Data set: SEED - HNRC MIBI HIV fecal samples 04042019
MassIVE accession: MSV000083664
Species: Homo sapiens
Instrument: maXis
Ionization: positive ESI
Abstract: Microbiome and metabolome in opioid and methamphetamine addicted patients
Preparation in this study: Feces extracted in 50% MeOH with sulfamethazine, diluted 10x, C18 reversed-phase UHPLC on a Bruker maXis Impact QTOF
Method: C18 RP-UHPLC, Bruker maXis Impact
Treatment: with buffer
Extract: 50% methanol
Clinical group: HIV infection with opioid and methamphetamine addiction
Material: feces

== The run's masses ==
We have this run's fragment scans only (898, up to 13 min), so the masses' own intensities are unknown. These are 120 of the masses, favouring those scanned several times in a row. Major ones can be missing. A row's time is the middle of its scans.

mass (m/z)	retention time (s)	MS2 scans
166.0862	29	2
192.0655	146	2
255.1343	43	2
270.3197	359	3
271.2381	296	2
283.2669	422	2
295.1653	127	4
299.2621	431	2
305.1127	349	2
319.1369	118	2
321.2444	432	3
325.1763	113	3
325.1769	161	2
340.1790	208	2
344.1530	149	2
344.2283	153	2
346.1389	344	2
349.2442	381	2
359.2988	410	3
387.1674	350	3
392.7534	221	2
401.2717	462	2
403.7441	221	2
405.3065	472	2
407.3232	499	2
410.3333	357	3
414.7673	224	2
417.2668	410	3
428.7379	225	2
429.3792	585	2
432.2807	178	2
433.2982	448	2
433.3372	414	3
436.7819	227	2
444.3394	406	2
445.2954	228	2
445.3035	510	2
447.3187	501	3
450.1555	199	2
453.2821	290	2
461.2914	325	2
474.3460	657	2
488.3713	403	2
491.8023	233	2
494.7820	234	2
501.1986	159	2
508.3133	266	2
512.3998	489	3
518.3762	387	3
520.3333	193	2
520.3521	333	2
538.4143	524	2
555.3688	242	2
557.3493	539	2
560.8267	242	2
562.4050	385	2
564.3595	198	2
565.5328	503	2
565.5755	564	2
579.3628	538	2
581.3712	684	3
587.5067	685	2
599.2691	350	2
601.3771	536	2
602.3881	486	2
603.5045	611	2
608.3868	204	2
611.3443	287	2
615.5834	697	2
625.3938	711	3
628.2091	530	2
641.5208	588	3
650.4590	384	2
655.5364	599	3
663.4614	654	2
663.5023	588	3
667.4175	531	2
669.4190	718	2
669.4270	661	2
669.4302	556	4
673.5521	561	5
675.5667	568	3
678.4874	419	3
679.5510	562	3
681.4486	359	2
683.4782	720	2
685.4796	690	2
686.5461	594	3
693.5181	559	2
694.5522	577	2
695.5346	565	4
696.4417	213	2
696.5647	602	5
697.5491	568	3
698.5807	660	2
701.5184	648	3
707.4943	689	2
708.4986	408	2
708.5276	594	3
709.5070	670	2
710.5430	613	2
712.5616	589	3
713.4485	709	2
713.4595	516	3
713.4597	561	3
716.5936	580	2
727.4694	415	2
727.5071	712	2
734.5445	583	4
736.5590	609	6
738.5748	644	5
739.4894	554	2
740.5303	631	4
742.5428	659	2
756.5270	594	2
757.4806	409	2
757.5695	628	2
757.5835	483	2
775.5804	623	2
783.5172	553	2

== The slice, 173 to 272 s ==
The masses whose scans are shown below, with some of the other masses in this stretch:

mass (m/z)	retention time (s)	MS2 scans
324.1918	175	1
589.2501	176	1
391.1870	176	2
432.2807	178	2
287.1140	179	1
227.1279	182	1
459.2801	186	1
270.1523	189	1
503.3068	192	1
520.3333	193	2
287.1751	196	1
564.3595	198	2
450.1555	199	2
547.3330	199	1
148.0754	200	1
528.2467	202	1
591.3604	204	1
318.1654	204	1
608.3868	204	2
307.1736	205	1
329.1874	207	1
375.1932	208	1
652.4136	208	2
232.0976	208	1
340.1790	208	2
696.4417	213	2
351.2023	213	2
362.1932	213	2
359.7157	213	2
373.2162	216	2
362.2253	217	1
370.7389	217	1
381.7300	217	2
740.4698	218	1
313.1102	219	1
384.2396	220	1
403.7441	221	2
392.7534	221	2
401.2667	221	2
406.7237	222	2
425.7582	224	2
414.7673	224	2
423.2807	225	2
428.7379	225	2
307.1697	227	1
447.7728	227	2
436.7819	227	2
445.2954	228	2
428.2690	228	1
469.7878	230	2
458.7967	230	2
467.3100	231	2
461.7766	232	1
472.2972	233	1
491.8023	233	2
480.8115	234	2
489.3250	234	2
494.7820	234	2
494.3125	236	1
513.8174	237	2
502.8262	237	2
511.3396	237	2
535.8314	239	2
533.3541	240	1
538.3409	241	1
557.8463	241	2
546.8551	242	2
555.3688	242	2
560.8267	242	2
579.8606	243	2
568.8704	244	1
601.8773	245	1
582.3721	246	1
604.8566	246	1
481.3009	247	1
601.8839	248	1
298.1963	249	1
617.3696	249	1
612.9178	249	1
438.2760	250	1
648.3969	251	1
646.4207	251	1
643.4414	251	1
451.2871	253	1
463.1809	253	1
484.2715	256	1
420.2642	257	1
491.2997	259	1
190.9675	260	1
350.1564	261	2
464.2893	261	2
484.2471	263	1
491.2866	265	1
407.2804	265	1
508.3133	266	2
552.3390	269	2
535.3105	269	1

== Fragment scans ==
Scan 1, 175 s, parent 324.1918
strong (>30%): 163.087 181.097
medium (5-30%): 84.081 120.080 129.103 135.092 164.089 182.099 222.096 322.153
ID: Tentative composition C16H26N3O4+. A better scan would help confirm this. Confidence 0.69.
Assigned peaks: 84.081 C5H10N+ | 120.080 C8H10N+ | 129.103 C6H13N2O+ | 135.092 C8H11N2+ | 163.087 C9H11N2O+ | 181.097 C9H13N2O2+

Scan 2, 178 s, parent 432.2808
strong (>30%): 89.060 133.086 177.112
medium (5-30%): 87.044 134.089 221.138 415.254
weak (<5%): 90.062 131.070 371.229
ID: Likely Nonaethylene glycol, OCCOCCOCCOCCOCCOCCOCCOCCOCCO (C18H38O10, [M+NH4]+). Confidence 0.87. Likely class: Organooxygen compounds.
Assigned peaks: 87.044 C4H7O2+ | 89.060 C4H9O2+ from *CCOCCO | 131.070 C6H11O3+ | 133.086 C6H13O3+ from *CCOCCOCCO | 177.112 C8H17O4+ from *CCOCCOCCOCCO | 221.138 C10H21O5+ from *CCOCCOCCOCCOCCO | 415.254 C18H39O10+ (loss of NH3)
Possible structures for C18H38O10 [M+NH4]+ (probability): Nonaethylene glycol, OCCOCCOCCOCCOCCOCCOCCOCCOCCO, p=0.87 | not listed, p=0.13

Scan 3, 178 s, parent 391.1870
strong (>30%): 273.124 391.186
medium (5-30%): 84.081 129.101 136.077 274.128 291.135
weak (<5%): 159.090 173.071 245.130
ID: Tentative composition C20H27N2O6+. Another ion of the same compound would help confirm this. Confidence 0.61.
Assigned peaks: 84.081 C5H10N+ | 129.101 C6H13N2O+ | 136.077 C8H10NO+ | 173.071 C10H9N2O+ | 245.130 C14H17N2O2+ | 273.124 C15H17N2O3+ | 291.135 C15H19N2O4+ | 391.186 C20H27N2O6+ precursor

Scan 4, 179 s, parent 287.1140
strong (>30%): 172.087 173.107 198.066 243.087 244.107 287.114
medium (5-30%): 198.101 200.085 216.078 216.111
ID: Likely 10-(2-hydroxyethyl)-7,8-dimethylbenzo[g]pteridine-2,4-dione, Cc1cc2nc3c(=O)[nH]c(=O)nc-3n(CCO)c2cc1C (C14H14N4O3, [M+H]+). Confidence 0.76. Likely class: Pteridines and derivatives.
Assigned peaks: 172.087 C10H10N3+ | 173.107 C11H13N2+ | 198.066 C11H8N3O+ (loss of C3H7NO2) | 198.101 C12H12N3+ (loss of C2H3NO3) | 216.078 C11H10N3O2+ (loss of C3H5NO) | 216.111 C12H14N3O+ (loss of C2HNO2) | 243.087 C12H11N4O2+ (loss of C2H4O) | 244.107 C13H14N3O2+ (loss of HNCO) | 287.114 C14H15N4O3+ precursor
Possible structures for C14H14N4O3 [M+H]+ (probability): 10-(2-hydroxyethyl)-7,8-dimethylbenzo[g]pteridine-2,4-dione, Cc1cc2nc3c(=O)[nH]c(=O)nc-3n(CCO)c2cc1C, p=0.76 | not listed, p=0.24

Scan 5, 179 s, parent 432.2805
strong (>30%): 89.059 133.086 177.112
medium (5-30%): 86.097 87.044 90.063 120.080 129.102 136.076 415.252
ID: Likely Nonaethylene glycol, OCCOCCOCCOCCOCCOCCOCCOCCOCCO (C18H38O10, [M+NH4]+). Confidence 0.85. Likely class: Organooxygen compounds.
Assigned peaks: 87.044 C4H7O2+ | 89.059 C4H9O2+ from *CCOCCO | 133.086 C6H13O3+ from *CCOCCOCCO | 177.112 C8H17O4+ from *CCOCCOCCOCCO | 415.252 C18H39O10+ (loss of NH3)
Possible structures for C18H38O10 [M+NH4]+ (probability): Nonaethylene glycol, OCCOCCOCCOCCOCCOCCOCCOCCOCCO, p=0.85 | not listed, p=0.15

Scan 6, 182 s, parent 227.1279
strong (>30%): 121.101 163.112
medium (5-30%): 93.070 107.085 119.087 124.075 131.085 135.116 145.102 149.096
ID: Likely formula C12H18O4 ([M+H]+, ion C12H19O4+). Confidence 0.94.
Assigned peaks: 93.070 C7H9+ | 107.085 C8H11+ | 119.087 C9H11+ | 121.101 C9H13+ | 131.085 C10H11+ | 135.116 C10H15+ (loss of C2H4O4) | 145.102 C11H13+ | 149.096 C10H13O+ (loss of C2H6O3) | 163.112 C11H15O+ (loss of CH2O2 + H2O)
Possible structures for C12H18O4 [M+H]+ (probability): 12-hydroxyjasmonic acid, O=C(O)CC1CCC(=O)C1CC=CCCO, p=0.16 | 5-[4-(5-oxooxolan-2-yl)butyl]oxolan-2-one, O=C1CCC(CCCCC2CCC(=O)O2)O1, p=0.10 | 3-(2-oxo-1-oxaspiro[4.5]decan-4-yl)propanoic acid, O=C(O)CCC1CC(=O)OC12CCCCC2, p=0.03 | not listed, p=0.71

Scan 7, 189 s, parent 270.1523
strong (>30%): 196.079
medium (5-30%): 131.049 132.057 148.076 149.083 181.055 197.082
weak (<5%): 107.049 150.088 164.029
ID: Likely formula C14H23NO2S ([M+H]+, ion C14H24NO2S+). Confidence 0.99.
Assigned peaks: 107.049 C7H7O+ | 131.049 C9H7O+ | 148.076 C9H10NO+ | 196.079 C10H14NOS+ (loss of C4H10O)

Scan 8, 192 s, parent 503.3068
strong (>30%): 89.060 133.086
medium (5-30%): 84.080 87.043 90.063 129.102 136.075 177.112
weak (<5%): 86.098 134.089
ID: [M+H]+ of C22H46O12: undecaethylene glycol, OCCOCCOCCOCCOCCOCCOCCOCCOCCOCCOCCO. Confidence 0.94. Likely class: Organooxygen compounds.
Assigned peaks: 87.043 C4H7O2+ | 89.060 C4H9O2+ from *CCOCCO | 133.086 C6H13O3+ from *CCOCCOCCO | 177.112 C8H17O4+ from *CCOCCOCCOCCO
Possible structures for C22H46O12 [M+H]+ (probability): undecaethylene glycol, OCCOCCOCCOCCOCCOCCOCCOCCOCCOCCOCCO, p=0.94 | not listed, p=0.06

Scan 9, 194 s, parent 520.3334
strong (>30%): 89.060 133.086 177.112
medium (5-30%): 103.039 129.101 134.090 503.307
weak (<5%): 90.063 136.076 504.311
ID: Appears at about the same time as scan 8, and together they fit one molecule, C22H46O12, as [M+H]+ there and [M+NH4]+ here. Likely undecaethylene glycol, OCCOCCOCCOCCOCCOCCOCCOCCOCCOCCOCCO (C22H46O12, [M+NH4]+). Confidence 0.84. Likely class: Organooxygen compounds.
Assigned peaks: 89.060 C4H9O2+ from *CCOCCO | 103.039 C4H7O3+ | 133.086 C6H13O3+ from *CCOCCOCCO | 177.112 C8H17O4+ from *CCOCCOCCOCCO | 503.307 C22H47O12+ (loss of NH3)
Possible structures for C22H46O12 [M+NH4]+ (probability): undecaethylene glycol, OCCOCCOCCOCCOCCOCCOCCOCCOCCOCCOCCO, p=0.84 | not listed, p=0.16

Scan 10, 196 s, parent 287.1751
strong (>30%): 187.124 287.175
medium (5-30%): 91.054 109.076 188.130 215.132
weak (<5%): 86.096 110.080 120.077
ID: Likely formula C17H22N2O2 ([M+H]+, ion C17H23N2O2+). Confidence 0.71.
Assigned peaks: 86.096 C5H12N+ | 91.054 C7H7+ | 109.076 C6H9N2+ | 187.124 C12H15N2+ | 287.175 C17H23N2O2+ precursor

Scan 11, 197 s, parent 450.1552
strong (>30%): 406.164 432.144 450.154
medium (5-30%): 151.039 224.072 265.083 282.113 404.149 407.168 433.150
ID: Tentative composition C25H24NO7+. Confidence 0.69.
Assigned peaks: 151.039 C8H7O3+ | 224.072 C14H10NO2+ | 265.083 C17H13O3+ | 282.113 C17H16NO3+ | 404.149 C24H22NO5+ (loss of CH2O2) | 406.164 C24H24NO5+ (loss of CO2) | 432.144 C25H22NO6+ (loss of H2O) | 450.154 C25H24NO7+ precursor

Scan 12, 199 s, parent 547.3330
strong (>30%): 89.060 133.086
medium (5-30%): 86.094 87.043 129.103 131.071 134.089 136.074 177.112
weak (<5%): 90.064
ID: Likely dodecaethylene glycol, OCCOCCOCCOCCOCCOCCOCCOCCOCCOCCOCCOCCO (C24H50O13, [M+H]+). Confidence 0.81. Likely class: Organooxygen compounds.
Assigned peaks: 87.043 C4H7O2+ | 89.060 C4H9O2+ from *CCOCCO | 131.071 C6H11O3+ | 133.086 C6H13O3+ from *CCOCCOCCO | 177.112 C8H17O4+ from *CCOCCOCCOCCO
Possible structures for C24H50O13 [M+H]+ (probability): dodecaethylene glycol, OCCOCCOCCOCCOCCOCCOCCOCCOCCOCCOCCOCCO, p=0.81 | not listed, p=0.19

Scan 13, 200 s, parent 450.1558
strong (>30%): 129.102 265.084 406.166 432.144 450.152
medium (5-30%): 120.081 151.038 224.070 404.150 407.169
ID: Tentative composition C25H24NO7+. Confidence 0.58.
Assigned peaks: 120.081 C8H10N+ | 151.038 C8H7O3+ | 224.070 C14H10NO2+ | 265.084 C17H13O3+ | 404.150 C24H22NO5+ (loss of CH2O2) | 406.166 C24H24NO5+ (loss of CO2) | 432.144 C25H22NO6+ (loss of H2O) | 450.152 C25H24NO7+ precursor

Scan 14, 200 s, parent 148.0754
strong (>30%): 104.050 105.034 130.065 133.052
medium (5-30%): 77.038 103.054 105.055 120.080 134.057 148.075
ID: [M+H]+ of C9H9NO; best candidate, uncertain: 3-methyl-2-oxindole, CC1C(O)=Nc2ccccc21. Confidence 0.64. Likely class: Indoles and derivatives.
Assigned peaks: 77.038 C6H5+ (loss of C3H5NO) | 103.054 C8H7+ (loss of CH3NO) | 104.050 C7H6N+ (loss of C2H4O) | 105.034 C7H5O+ (loss of C2H5N) | 120.080 C8H10N+ (loss of CO) | 130.065 C9H8N+ (loss of H2O) | 148.075 C9H10NO+ precursor
Possible structures for C9H9NO [M+H]+ (probability): 3-methyl-2-oxindole, CC1C(O)=Nc2ccccc21, p=0.64 | 2-methyl-1H-indol-3-ol, Cc1[nH]c2ccccc2c1O, p=0.06 | not listed, p=0.30

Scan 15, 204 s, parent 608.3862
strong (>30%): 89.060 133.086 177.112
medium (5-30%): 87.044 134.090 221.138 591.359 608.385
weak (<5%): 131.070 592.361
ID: Likely HO-PEG13-OH, OCCOCCOCCOCCOCCOCCOCCOCCOCCOCCOCCOCCOCCO (C26H54O14, [M+NH4]+). Confidence 0.86. Likely class: Organooxygen compounds.
Assigned peaks: 87.044 C4H7O2+ | 89.060 C4H9O2+ from *CCOCCO | 131.070 C6H11O3+ | 133.086 C6H13O3+ from *CCOCCOCCO | 177.112 C8H17O4+ from *CCOCCOCCOCCO | 221.138 C10H21O5+ from *CCOCCOCCOCCOCCO | 591.359 C26H55O14+ (loss of NH3) | 608.385 C26H58NO14+ precursor
Possible structures for C26H54O14 [M+NH4]+ (probability): HO-PEG13-OH, OCCOCCOCCOCCOCCOCCOCCOCCOCCOCCOCCOCCOCCO, p=0.86 | not listed, p=0.14

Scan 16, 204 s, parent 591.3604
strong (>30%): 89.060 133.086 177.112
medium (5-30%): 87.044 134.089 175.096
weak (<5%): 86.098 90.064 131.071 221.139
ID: Appears at about the same time as scan 15, and the two masses fit one molecule, C26H54O14, as [M+NH4]+ there and [M+H]+ here. [M+H]+ of C26H54O14: HO-PEG13-OH, OCCOCCOCCOCCOCCOCCOCCOCCOCCOCCOCCOCCOCCO. Confidence 0.94. Likely class: Organooxygen compounds.
Assigned peaks: 87.044 C4H7O2+ | 89.060 C4H9O2+ from *CCOCCO | 133.086 C6H13O3+ from *CCOCCOCCO | 175.096 C8H15O4+ | 177.112 C8H17O4+ from *CCOCCOCCOCCO
Possible structures for C26H54O14 [M+H]+ (probability): HO-PEG13-OH, OCCOCCOCCOCCOCCOCCOCCOCCOCCOCCOCCOCCOCCO, p=0.94 | not listed, p=0.06

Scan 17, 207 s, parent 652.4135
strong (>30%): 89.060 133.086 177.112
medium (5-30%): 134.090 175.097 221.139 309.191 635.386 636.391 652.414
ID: Likely HO-PEG14-OH, OCCOCCOCCOCCOCCOCCOCCOCCOCCOCCOCCOCCOCCOCCO (C28H58O15, [M+NH4]+). Confidence 0.86. Likely class: Organooxygen compounds.
Assigned peaks: 89.060 C4H9O2+ from *CCOCCO | 133.086 C6H13O3+ from *CCOCCOCCO | 175.097 C8H15O4+ | 177.112 C8H17O4+ from *CCOCCOCCOCCO | 221.139 C10H21O5+ from *CCOCCOCCOCCOCCO | 309.191 C14H29O7+ from *CCOCCOCCOCCOCCOCCOCCO | 635.386 C28H59O15+ (loss of NH3) | 652.414 C28H62NO15+ precursor
Possible structures for C28H58O15 [M+NH4]+ (probability): HO-PEG14-OH, OCCOCCOCCOCCOCCOCCOCCOCCOCCOCCOCCOCCOCCOCCO, p=0.86 | not listed, p=0.14

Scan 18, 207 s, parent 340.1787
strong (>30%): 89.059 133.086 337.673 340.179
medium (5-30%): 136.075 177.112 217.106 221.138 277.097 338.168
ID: Tentative composition C14H30NO6S+. A better scan would help confirm this. Confidence 0.72.
Assigned peaks: 89.059 C4H9O2+ | 133.086 C6H13O3+ | 136.075 C8H10NO+ | 177.112 C8H17O4+ | 217.106 C10H17O5+ | 221.138 C10H21O5+ | 340.179 C14H30NO6S+ precursor

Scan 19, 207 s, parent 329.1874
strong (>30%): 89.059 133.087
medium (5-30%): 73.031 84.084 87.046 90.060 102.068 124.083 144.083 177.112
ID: Likely labetalol, CC(CCc1ccccc1)NCC(O)c1ccc(O)c(C(N)=O)c1 (C19H24N2O3, [M+H]+). Confidence 0.88. Likely class: Benzene and substituted derivatives. A better scan would help confirm this.
Assigned peaks: 144.083 C10H10N+
Possible structures for C19H24N2O3 [M+H]+ (probability): labetalol, CC(CCc1ccccc1)NCC(O)c1ccc(O)c(C(N)=O)c1, p=0.88 | not listed, p=0.12

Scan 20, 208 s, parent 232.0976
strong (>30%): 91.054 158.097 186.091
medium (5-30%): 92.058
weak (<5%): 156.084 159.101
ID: Likely formula C13H13NO3 ([M+H]+, ion C13H14NO3+). Confidence 0.86.
Assigned peaks: 91.054 C7H7+ | 158.097 C11H12N+ (loss of C2H2O3) | 186.091 C12H12NO+ (loss of CH2O2)
Possible structures for C13H13NO3 [M+H]+ (probability): O=C(O)C(Cc1ccccc1)N1CC=CC1=O (in silico), p=0.09 | O=C(O)C1CCC(=O)N1C=Cc1ccccc1 (in silico), p=0.04 | 1-benzyl-3-oxa-8-azabicyclo[3.2.1]octane-2,4-dione, O=C1OC(=O)C2(Cc3ccccc3)CCC1N2, p=0.04 | not listed, p=0.83

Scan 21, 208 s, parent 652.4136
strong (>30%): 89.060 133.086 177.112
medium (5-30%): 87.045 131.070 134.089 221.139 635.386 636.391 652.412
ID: Likely HO-PEG14-OH, OCCOCCOCCOCCOCCOCCOCCOCCOCCOCCOCCOCCOCCOCCO (C28H58O15, [M+NH4]+). Confidence 0.86. Likely class: Organooxygen compounds.
Assigned peaks: 87.045 C4H7O2+ | 89.060 C4H9O2+ from *CCOCCO | 131.070 C6H11O3+ | 133.086 C6H13O3+ from *CCOCCOCCO | 177.112 C8H17O4+ from *CCOCCOCCOCCO | 221.139 C10H21O5+ from *CCOCCOCCOCCOCCO | 635.386 C28H59O15+ (loss of NH3) | 652.412 C28H62NO15+ precursor
Possible structures for C28H58O15 [M+NH4]+ (probability): HO-PEG14-OH, OCCOCCOCCOCCOCCOCCOCCOCCOCCOCCOCCOCCOCCOCCO, p=0.86 | not listed, p=0.14

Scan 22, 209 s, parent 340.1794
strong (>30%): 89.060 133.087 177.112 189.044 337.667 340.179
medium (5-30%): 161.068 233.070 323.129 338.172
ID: Tentative composition C14H30NO6S+. A better scan would help confirm this. Confidence 0.72.
Assigned peaks: 89.060 C4H9O2+ | 133.087 C6H13O3+ | 177.112 C8H17O4+

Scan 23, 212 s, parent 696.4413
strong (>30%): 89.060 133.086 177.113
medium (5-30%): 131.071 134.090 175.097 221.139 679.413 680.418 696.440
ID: Tentative composition C30H66NO16+. This spectrum alone may not be enough to confirm it. Confidence 0.52.
Assigned peaks: 89.060 C4H9O2+ | 131.071 C6H11O3+ | 133.086 C6H13O3+ | 175.097 C8H15O4+ | 177.113 C8H17O4+ | 221.139 C10H21O5+ | 679.413 C30H63O16+ (loss of NH3) | 696.440 C30H66NO16+ precursor
Possible structures for C30H62O16 [M+NH4]+ (probability): HO-PEG15-OH, OCCOCCOCCOCCOCCOCCOCCOCCOCCOCCOCCOCCOCCOCCOCCO, p=0.20 | not listed, p=0.80

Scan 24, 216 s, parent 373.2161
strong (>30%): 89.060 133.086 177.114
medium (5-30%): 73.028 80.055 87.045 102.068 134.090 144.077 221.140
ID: Likely magnesium adduct ion: MgC17H35NO4S+. Confidence 0.54.

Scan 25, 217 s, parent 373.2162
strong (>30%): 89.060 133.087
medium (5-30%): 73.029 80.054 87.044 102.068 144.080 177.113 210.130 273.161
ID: Likely magnesium adduct ion: MgC17H35NO4S+. Confidence 0.54.

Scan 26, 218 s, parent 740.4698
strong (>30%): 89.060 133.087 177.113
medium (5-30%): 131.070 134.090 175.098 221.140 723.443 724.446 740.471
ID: [M+NH4]+ of C32H66O17; best candidate, uncertain: HO-PEG16-OH, OCCOCCOCCOCCOCCOCCOCCOCCOCCOCCOCCOCCOCCOCCOCCOCCO. Confidence 0.69. Likely class: Organooxygen compounds.
Assigned peaks: 89.060 C4H9O2+ | 131.070 C6H11O3+ | 133.087 C6H13O3+ | 175.098 C8H15O4+ | 177.113 C8H17O4+ | 221.140 C10H21O5+ | 723.443 C32H67O17+ (loss of NH3) | 740.471 C32H70NO17+ precursor
Possible structures for C32H66O17 [M+NH4]+ (probability): HO-PEG16-OH, OCCOCCOCCOCCOCCOCCOCCOCCOCCOCCOCCOCCOCCOCCOCCOCCO, p=0.69 | not listed, p=0.31

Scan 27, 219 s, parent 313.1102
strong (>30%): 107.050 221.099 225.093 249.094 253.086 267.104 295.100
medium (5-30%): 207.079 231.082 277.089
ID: Likely formula C18H16O5 ([M+H]+, ion C18H17O5+). Confidence 0.89.
Assigned peaks: 107.050 C7H7O+ | 207.079 C15H11O+ | 221.099 C16H13O+ (loss of C2H4O4) | 225.093 C15H13O2+ (loss of C3H4O3) | 231.082 C17H11O+ | 253.086 C16H13O3+ (loss of C2H4O2) | 267.104 C17H15O3+ (loss of CH2O2) | 277.089 C18H13O3+ (loss of 2 H2O) | 295.100 C18H15O4+ (loss of H2O)

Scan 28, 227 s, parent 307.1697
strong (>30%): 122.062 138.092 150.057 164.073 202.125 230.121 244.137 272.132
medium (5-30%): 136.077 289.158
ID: Tentative composition C13H27N2O4S+. Confidence 0.68.
Assigned peaks: 136.077 C8H10NO+ | 138.092 C8H12NO+ | 150.057 C5H12NO2S+ | 164.073 C6H14NO2S+ | 230.121 C11H20NO2S+ (loss of C2H7NO2) | 244.137 C12H22NO2S+ (loss of CH5NO2) | 272.132 C13H22NO3S+ (loss of H2O + NH3) | 289.158 C13H25N2O3S+ (loss of H2O)

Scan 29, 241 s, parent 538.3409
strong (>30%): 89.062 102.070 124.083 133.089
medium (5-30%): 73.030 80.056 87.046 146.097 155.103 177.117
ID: Tentative composition C29H48NO8+. A better scan would help confirm this.

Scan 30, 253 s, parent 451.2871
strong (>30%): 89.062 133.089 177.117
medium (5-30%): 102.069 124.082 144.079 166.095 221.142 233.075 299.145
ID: Tentative composition C27H40NaO4+. Another ion of the same compound would help confirm this. Much of the strong signal is not assigned to this ion.

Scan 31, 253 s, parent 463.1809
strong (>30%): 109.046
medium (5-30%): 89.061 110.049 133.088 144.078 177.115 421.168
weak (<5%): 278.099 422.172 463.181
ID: Likely CC(=O)NNC(=O)C(=O)NC(C)(C)c1nc(C(=O)NCc2ccc(F)cc2)c(O)c(=O)n1C (C20H23FN6O6, [M+H]+). Confidence 0.75.
Assigned peaks: 89.061 C4H9O2+ | 109.046 C7H6F+ fluorobenzyl | 144.078 C5H10N3O2+ | 421.168 C18H22FN6O5+ (loss of C2H2O)
Possible structures for C20H23FN6O6 [M+H]+ (probability): CC(=O)NNC(=O)C(=O)NC(C)(C)c1nc(C(=O)NCc2ccc(F)cc2)c(O)c(=O)n1C, p=0.75 | not listed, p=0.25

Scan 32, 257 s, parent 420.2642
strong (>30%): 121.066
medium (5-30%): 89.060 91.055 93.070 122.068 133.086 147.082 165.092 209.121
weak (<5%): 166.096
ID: Tentative composition C20H38NO8+. A better scan would help confirm this. Confidence 0.59.
Assigned peaks: 89.060 C4H9O2+ | 91.055 C7H7+ | 93.070 C7H9+ | 121.066 C8H9O+ | 133.086 C6H13O3+ | 147.082 C10H11O+ | 165.092 C10H13O2+
Possible structures for C20H34O8 [M+NH4]+ (probability): OCCOCCOCCOCCOCCOCCOCCOc1ccccc1, p=0.41 | not listed, p=0.59

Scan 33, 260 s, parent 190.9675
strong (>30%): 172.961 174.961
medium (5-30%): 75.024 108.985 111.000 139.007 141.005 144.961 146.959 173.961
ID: Reads as inorganic or metal-containing ion. Confidence 0.80.

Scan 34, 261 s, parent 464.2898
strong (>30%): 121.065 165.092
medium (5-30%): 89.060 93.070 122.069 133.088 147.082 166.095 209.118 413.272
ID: [M+NH4]+ of C22H38O9; best candidate, uncertain: OCCOCCOCCOCCOCCOCCOCCOCCOc1ccccc1. Confidence 0.64. Likely class: Phenol ethers.
Assigned peaks: 89.060 C4H9O2+ | 93.070 C7H9+ | 121.065 C8H9O+ | 133.088 C6H13O3+ | 147.082 C10H11O+ | 165.092 C10H13O2+ | 209.118 C12H17O3+
Possible structures for C22H38O9 [M+NH4]+ (probability): OCCOCCOCCOCCOCCOCCOCCOCCOc1ccccc1, p=0.64 | not listed, p=0.36

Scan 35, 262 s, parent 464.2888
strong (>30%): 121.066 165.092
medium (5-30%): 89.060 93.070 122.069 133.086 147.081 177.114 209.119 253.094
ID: [M+NH4]+ of C22H38O9; best candidate, uncertain: OCCOCCOCCOCCOCCOCCOCCOCCOc1ccccc1. Confidence 0.64. Likely class: Phenol ethers.
Assigned peaks: 89.060 C4H9O2+ | 93.070 C7H9+ | 121.066 C8H9O+ | 133.086 C6H13O3+ | 147.081 C10H11O+ | 165.092 C10H13O2+ | 209.119 C12H17O3+ | 253.094 C9H17O8+
Possible structures for C22H38O9 [M+NH4]+ (probability): OCCOCCOCCOCCOCCOCCOCCOCCOc1ccccc1, p=0.64 | not listed, p=0.36

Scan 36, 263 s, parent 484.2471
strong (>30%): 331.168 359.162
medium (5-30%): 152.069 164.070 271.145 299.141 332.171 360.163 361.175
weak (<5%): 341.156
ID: Tentative composition C26H34N3O6+. Confidence 0.66.
Assigned peaks: 152.069 C8H10NO2+ | 164.070 C9H10NO2+ | 271.145 C16H19N2O2+ | 299.141 C17H19N2O3+ | 341.156 C24H21O2+ | 361.175 C19H25N2O5+

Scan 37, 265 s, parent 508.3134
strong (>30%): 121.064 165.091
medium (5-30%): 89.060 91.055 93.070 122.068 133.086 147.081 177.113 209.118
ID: Likely OCCOCCOCCOCCOCCOCCOCCOCCOCCOc1ccccc1 (C24H42O10, [M+NH4]+). Confidence 0.76. Likely class: Phenol ethers.
Assigned peaks: 89.060 C4H9O2+ from *CCOCCO | 91.055 C7H7+ | 93.070 C7H9+ | 121.064 C8H9O+ from *CCOc1ccccc1 | 133.086 C6H13O3+ from *CCOCCOCCO | 147.081 C10H11O+ | 165.091 C10H13O2+ from *CCOCCOc1ccccc1 | 177.113 C8H17O4+ from *CCOCCOCCOCCO | 209.118 C12H17O3+ from *CCOCCOCCOc1ccccc1
Possible structures for C24H42O10 [M+NH4]+ (probability): OCCOCCOCCOCCOCCOCCOCCOCCOCCOc1ccccc1, p=0.76 | not listed, p=0.24

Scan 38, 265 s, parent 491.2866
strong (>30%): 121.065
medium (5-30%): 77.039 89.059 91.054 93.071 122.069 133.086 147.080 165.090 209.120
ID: Elutes with scan 37, and the two masses fit one molecule, C24H42O10, as [M+NH4]+ there and [M+H]+ here. [M+H]+ of C24H42O10; best candidate, uncertain: OCCOCCOCCOCCOCCOCCOCCOCCOCCOc1ccccc1. A better scan would help confirm this. Confidence 0.64.
Assigned peaks: 77.039 C6H5+ | 89.059 C4H9O2+ | 91.054 C7H7+ | 93.071 C7H9+ | 121.065 C8H9O+ | 133.086 C6H13O3+ | 147.080 C10H11O+ | 165.090 C10H13O2+ | 209.120 C12H17O3+
Possible structures for C24H42O10 [M+H]+ (probability): OCCOCCOCCOCCOCCOCCOCCOCCOCCOc1ccccc1, p=0.64 | not listed, p=0.36

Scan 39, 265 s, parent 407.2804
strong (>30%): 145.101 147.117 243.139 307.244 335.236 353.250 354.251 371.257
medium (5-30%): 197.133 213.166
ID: Likely 3-alpha-7-beta-12-keto, CC(CCC(=O)O)C1CCC2C3C(O)CC4CC(O)CCC4(C)C3CC(=O)C12C (C24H38O5, [M+H]+). Confidence 0.78. Likely class: Steroids and steroid derivatives.
Assigned peaks: 145.101 C11H13+ | 147.117 C11H15+ | 197.133 C15H17+ | 213.166 C16H21+ | 307.244 C23H31+ | 335.236 C24H31O+ | 353.250 C24H33O2+ (loss of 3 H2O) | 371.257 C24H35O3+ (loss of 2 H2O)
Possible structures for C24H38O5 [M+H]+ (probability): 3-alpha-7-beta-12-keto, CC(CCC(=O)O)C1CCC2C3C(O)CC4CC(O)CCC4(C)C3CC(=O)C12C, p=0.78 | CC(CCC(=O)O)C1CC(=O)C2C3CCC4CC(O)CCC4(C)C3CC(O)C12C, p=0.03 | not listed, p=0.19

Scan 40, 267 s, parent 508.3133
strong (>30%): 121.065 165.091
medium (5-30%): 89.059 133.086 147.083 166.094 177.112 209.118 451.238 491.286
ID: Likely OCCOCCOCCOCCOCCOCCOCCOCCOCCOc1ccccc1 (C24H42O10, [M+NH4]+). Confidence 0.74. Likely class: Phenol ethers.
Assigned peaks: 89.059 C4H9O2+ from *CCOCCO | 121.065 C8H9O+ from *CCOc1ccccc1 | 133.086 C6H13O3+ from *CCOCCOCCO | 165.091 C10H13O2+ from *CCOCCOc1ccccc1 | 177.112 C8H17O4+ from *CCOCCOCCOCCO | 209.118 C12H17O3+ from *CCOCCOCCOc1ccccc1 | 491.286 C24H43O10+ (loss of NH3)
Possible structures for C24H42O10 [M+NH4]+ (probability): OCCOCCOCCOCCOCCOCCOCCOCCOCCOc1ccccc1, p=0.74 | not listed, p=0.26

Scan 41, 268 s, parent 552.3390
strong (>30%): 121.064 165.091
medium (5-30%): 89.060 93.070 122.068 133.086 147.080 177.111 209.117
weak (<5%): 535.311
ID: Likely OCCOCCOCCOCCOCCOCCOCCOCCOCCOCCOc1ccccc1 (C26H46O11, [M+NH4]+). Confidence 0.73. Likely class: Phenol ethers.
Assigned peaks: 89.060 C4H9O2+ from *CCOCCO | 93.070 C7H9+ | 121.064 C8H9O+ from *CCOc1ccccc1 | 133.086 C6H13O3+ from *CCOCCOCCO | 147.080 C10H11O+ | 165.091 C10H13O2+ from *CCOCCOc1ccccc1 | 177.111 C8H17O4+ from *CCOCCOCCOCCO | 209.117 C12H17O3+ from *CCOCCOCCOc1ccccc1 | 535.311 C26H47O11+ (loss of NH3)
Possible structures for C26H46O11 [M+NH4]+ (probability): OCCOCCOCCOCCOCCOCCOCCOCCOCCOCCOc1ccccc1, p=0.73 | not listed, p=0.27

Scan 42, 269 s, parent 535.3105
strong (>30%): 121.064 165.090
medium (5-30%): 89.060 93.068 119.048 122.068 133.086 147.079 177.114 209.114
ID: Appears at about the same time as scan 41, and the two masses fit one molecule, C26H46O11, as [M+NH4]+ there and [M+H]+ here. [M+H]+ of C26H46O11; best candidate, uncertain: OCCOCCOCCOCCOCCOCCOCCOCCOCCOCCOc1ccccc1. Confidence 0.68. Likely class: Phenol ethers.
Assigned peaks: 89.060 C4H9O2+ | 93.068 C7H9+ | 119.048 C8H7O+ | 121.064 C8H9O+ | 133.086 C6H13O3+ | 147.079 C10H11O+ | 165.090 C10H13O2+ | 177.114 C8H17O4+
Possible structures for C26H46O11 [M+H]+ (probability): OCCOCCOCCOCCOCCOCCOCCOCCOCCOCCOc1ccccc1, p=0.68 | not listed, p=0.32

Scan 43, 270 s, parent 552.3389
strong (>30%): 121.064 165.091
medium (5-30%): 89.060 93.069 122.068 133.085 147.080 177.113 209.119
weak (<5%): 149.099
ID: Likely OCCOCCOCCOCCOCCOCCOCCOCCOCCOCCOc1ccccc1 (C26H46O11, [M+NH4]+). Confidence 0.73. Likely class: Phenol ethers.
Assigned peaks: 89.060 C4H9O2+ from *CCOCCO | 93.069 C7H9+ | 121.064 C8H9O+ from *CCOc1ccccc1 | 133.085 C6H13O3+ from *CCOCCOCCO | 147.080 C10H11O+ | 165.091 C10H13O2+ from *CCOCCOc1ccccc1 | 177.113 C8H17O4+ from *CCOCCOCCOCCO | 209.119 C12H17O3+ from *CCOCCOCCOc1ccccc1
Possible structures for C26H46O11 [M+NH4]+ (probability): OCCOCCOCCOCCOCCOCCOCCOCCOCCOCCOc1ccccc1, p=0.73 | not listed, p=0.27

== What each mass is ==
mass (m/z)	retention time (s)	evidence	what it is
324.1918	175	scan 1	tentatively C16H26N3O4+
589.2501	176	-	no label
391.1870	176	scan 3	tentatively C20H27N2O6+
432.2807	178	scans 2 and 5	likely Nonaethylene glycol, C18H38O10 [M+NH4]+, usually a lab contaminant
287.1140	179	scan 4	likely 10-(2-hydroxyethyl)-7,8-dimethylbenzo[g]pteridine-2,4-dione, C14H14N4O3 [M+H]+
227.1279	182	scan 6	probably C12H18O4 [M+H]+
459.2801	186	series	likely an ethoxylated polymer, one of a series 44.026 Da apart in neutral mass
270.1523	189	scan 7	probably C14H23NO2S [M+H]+
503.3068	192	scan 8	undecaethylene glycol, C22H46O12 [M+H]+, usually a lab contaminant
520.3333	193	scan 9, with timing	probably [M+NH4]+ of the molecule that gives 503.3068 (undecaethylene glycol), usually a lab contaminant
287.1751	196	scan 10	probably C17H22N2O2 [M+H]+
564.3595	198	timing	probably [M+NH4]+ of the molecule that gives 547.3330 (likely dodecaethylene glycol), usually a lab contaminant
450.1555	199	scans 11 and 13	tentatively C25H24NO7+
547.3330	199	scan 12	likely dodecaethylene glycol, C24H50O13 [M+H]+, usually a lab contaminant
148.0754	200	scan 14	tentatively 3-methyl-2-oxindole, C9H9NO [M+H]+
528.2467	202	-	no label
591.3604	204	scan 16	HO-PEG13-OH, C26H54O14 [M+H]+, usually a lab contaminant
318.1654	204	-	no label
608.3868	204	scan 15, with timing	probably [M+NH4]+ of the molecule that gives 591.3604 (HO-PEG13-OH), usually a lab contaminant
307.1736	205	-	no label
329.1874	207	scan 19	likely labetalol, C19H24N2O3 [M+H]+
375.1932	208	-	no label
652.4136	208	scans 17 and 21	likely HO-PEG14-OH, C28H58O15 [M+NH4]+, usually a lab contaminant
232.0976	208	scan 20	probably C13H13NO3 [M+H]+
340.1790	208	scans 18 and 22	tentatively C14H30NO6S+
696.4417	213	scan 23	tentatively C30H66NO16+, in a PEG-type series, so probably a contaminant
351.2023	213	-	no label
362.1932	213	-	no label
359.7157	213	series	likely an ethoxylated polymer, one of a series 44.026 Da apart in neutral mass
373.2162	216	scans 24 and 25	probably a magnesium adduct ion
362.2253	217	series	likely an ethoxylated polymer, one of a series 44.026 Da apart in neutral mass
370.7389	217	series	likely an ethoxylated polymer, one of a series 44.026 Da apart in neutral mass
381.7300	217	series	likely an ethoxylated polymer, one of a series 44.026 Da apart in neutral mass
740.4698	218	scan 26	tentatively HO-PEG16-OH, C32H66O17 [M+NH4]+, usually a lab contaminant
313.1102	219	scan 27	probably C18H16O5 [M+H]+
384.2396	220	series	likely an ethoxylated polymer, one of a series 44.026 Da apart in neutral mass
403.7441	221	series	likely an ethoxylated polymer, one of a series 44.026 Da apart in neutral mass
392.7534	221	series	likely an ethoxylated polymer, one of a series 44.026 Da apart in neutral mass
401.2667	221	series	likely an ethoxylated polymer, one of a series 44.026 Da apart in neutral mass
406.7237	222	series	likely an ethoxylated polymer, one of a series 44.026 Da apart in neutral mass
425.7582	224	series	likely an ethoxylated polymer, one of a series 44.026 Da apart in neutral mass
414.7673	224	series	likely an ethoxylated polymer, one of a series 44.026 Da apart in neutral mass
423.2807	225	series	likely an ethoxylated polymer, one of a series 44.026 Da apart in neutral mass
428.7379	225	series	likely an ethoxylated polymer, one of a series 44.026 Da apart in neutral mass
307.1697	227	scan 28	tentatively C13H27N2O4S+
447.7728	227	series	likely an ethoxylated polymer, one of a series 44.026 Da apart in neutral mass
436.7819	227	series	likely an ethoxylated polymer, one of a series 44.026 Da apart in neutral mass
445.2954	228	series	likely an ethoxylated polymer, one of a series 44.026 Da apart in neutral mass
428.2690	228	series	likely an ethoxylated polymer, one of a series 44.026 Da apart in neutral mass
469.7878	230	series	likely an ethoxylated polymer, one of a series 44.026 Da apart in neutral mass
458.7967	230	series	likely an ethoxylated polymer, one of a series 44.026 Da apart in neutral mass
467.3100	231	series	likely an ethoxylated polymer, one of a series 44.026 Da apart in neutral mass
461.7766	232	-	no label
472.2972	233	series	likely an ethoxylated polymer, one of a series 44.026 Da apart in neutral mass
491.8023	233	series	likely an ethoxylated polymer, one of a series 44.026 Da apart in neutral mass
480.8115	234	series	likely an ethoxylated polymer, one of a series 44.026 Da apart in neutral mass
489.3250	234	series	likely an ethoxylated polymer, one of a series 44.026 Da apart in neutral mass
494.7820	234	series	likely an ethoxylated polymer, one of a series 44.026 Da apart in neutral mass
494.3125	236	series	likely an ethoxylated polymer, one of a series 44.026 Da apart in neutral mass
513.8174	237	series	likely an ethoxylated polymer, one of a series 44.026 Da apart in neutral mass
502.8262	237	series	likely an ethoxylated polymer, one of a series 44.026 Da apart in neutral mass
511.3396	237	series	likely an ethoxylated polymer, one of a series 44.026 Da apart in neutral mass
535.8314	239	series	likely an ethoxylated polymer, one of a series 44.026 Da apart in neutral mass
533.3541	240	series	likely an ethoxylated polymer, one of a series 44.026 Da apart in neutral mass
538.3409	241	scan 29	tentatively C29H48NO8+, in a PEG-type series, so probably a contaminant
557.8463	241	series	likely an ethoxylated polymer, one of a series 44.026 Da apart in neutral mass
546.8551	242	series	likely an ethoxylated polymer, one of a series 44.026 Da apart in neutral mass
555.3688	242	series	likely an ethoxylated polymer, one of a series 44.026 Da apart in neutral mass
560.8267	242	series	likely an ethoxylated polymer, one of a series 44.026 Da apart in neutral mass
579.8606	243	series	likely an ethoxylated polymer, one of a series 44.026 Da apart in neutral mass
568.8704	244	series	likely an ethoxylated polymer, one of a series 44.026 Da apart in neutral mass
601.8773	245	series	likely an ethoxylated polymer, one of a series 44.026 Da apart in neutral mass
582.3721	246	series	likely an ethoxylated polymer, one of a series 44.026 Da apart in neutral mass
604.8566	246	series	likely an ethoxylated polymer, one of a series 44.026 Da apart in neutral mass
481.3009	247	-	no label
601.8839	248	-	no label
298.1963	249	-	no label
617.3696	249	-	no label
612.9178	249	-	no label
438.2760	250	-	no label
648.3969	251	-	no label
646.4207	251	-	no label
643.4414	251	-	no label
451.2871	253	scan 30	tentatively C27H40NaO4+ (the spectrum may be mixed)
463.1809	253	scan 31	likely CC(=O)NNC(=O)C(=O)NC(C)(C)c1nc(C(=O)NCc2ccc(F)cc2)c(O)c(=O)n1C, C20H23FN6O6 [M+H]+
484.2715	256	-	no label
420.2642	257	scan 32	tentatively C20H38NO8+, in a PEG-type series, so probably a contaminant
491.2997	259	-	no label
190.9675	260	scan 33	probably an inorganic or metal-containing ion
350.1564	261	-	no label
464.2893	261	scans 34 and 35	tentatively OCCOCCOCCOCCOCCOCCOCCOCCOc1ccccc1, C22H38O9 [M+NH4]+, usually a lab contaminant
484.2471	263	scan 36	tentatively C26H34N3O6+
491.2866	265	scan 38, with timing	probably [M+H]+ of the molecule that gives 508.3133 (likely OCCOCCOCCOCCOCCOCCOCCOCCOCCOc1ccccc1), usually a lab contaminant
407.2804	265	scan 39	likely 3-alpha-7-beta-12-keto, C24H38O5 [M+H]+
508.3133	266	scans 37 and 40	likely OCCOCCOCCOCCOCCOCCOCCOCCOCCOc1ccccc1, C24H42O10 [M+NH4]+, usually a lab contaminant
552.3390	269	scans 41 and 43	likely OCCOCCOCCOCCOCCOCCOCCOCCOCCOCCOc1ccccc1, C26H46O11 [M+NH4]+, usually a lab contaminant
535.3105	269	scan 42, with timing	probably [M+H]+ of the molecule that gives 552.3390 (likely OCCOCCOCCOCCOCCOCCOCCOCCOCCOCCOc1ccccc1), usually a lab contaminant

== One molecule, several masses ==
- At 192 s, 2 masses probably come from one molecule, undecaethylene glycol (C22H46O12), usually a lab contaminant: 503.3068 [M+H]+ and 520.3333 [M+NH4]+.
- At 199 s, 2 masses probably come from one molecule, likely dodecaethylene glycol (C24H50O13), usually a lab contaminant: 547.3330 [M+H]+ and 564.3595 [M+NH4]+.
- At 204 s, 2 masses probably come from one molecule, HO-PEG13-OH (C26H54O14), usually a lab contaminant: 591.3604 [M+H]+ and 608.3868 [M+NH4]+.
- At 266 s, 2 masses probably come from one molecule, likely OCCOCCOCCOCCOCCOCCOCCOCCOCCOc1ccccc1 (C24H42O10), usually a lab contaminant: 508.3133 [M+NH4]+ and 491.2866 [M+H]+.
- At 269 s, 2 masses probably come from one molecule, likely OCCOCCOCCOCCOCCOCCOCCOCCOCCOCCOc1ccccc1 (C26H46O11), usually a lab contaminant: 552.3390 [M+NH4]+ and 535.3105 [M+H]+.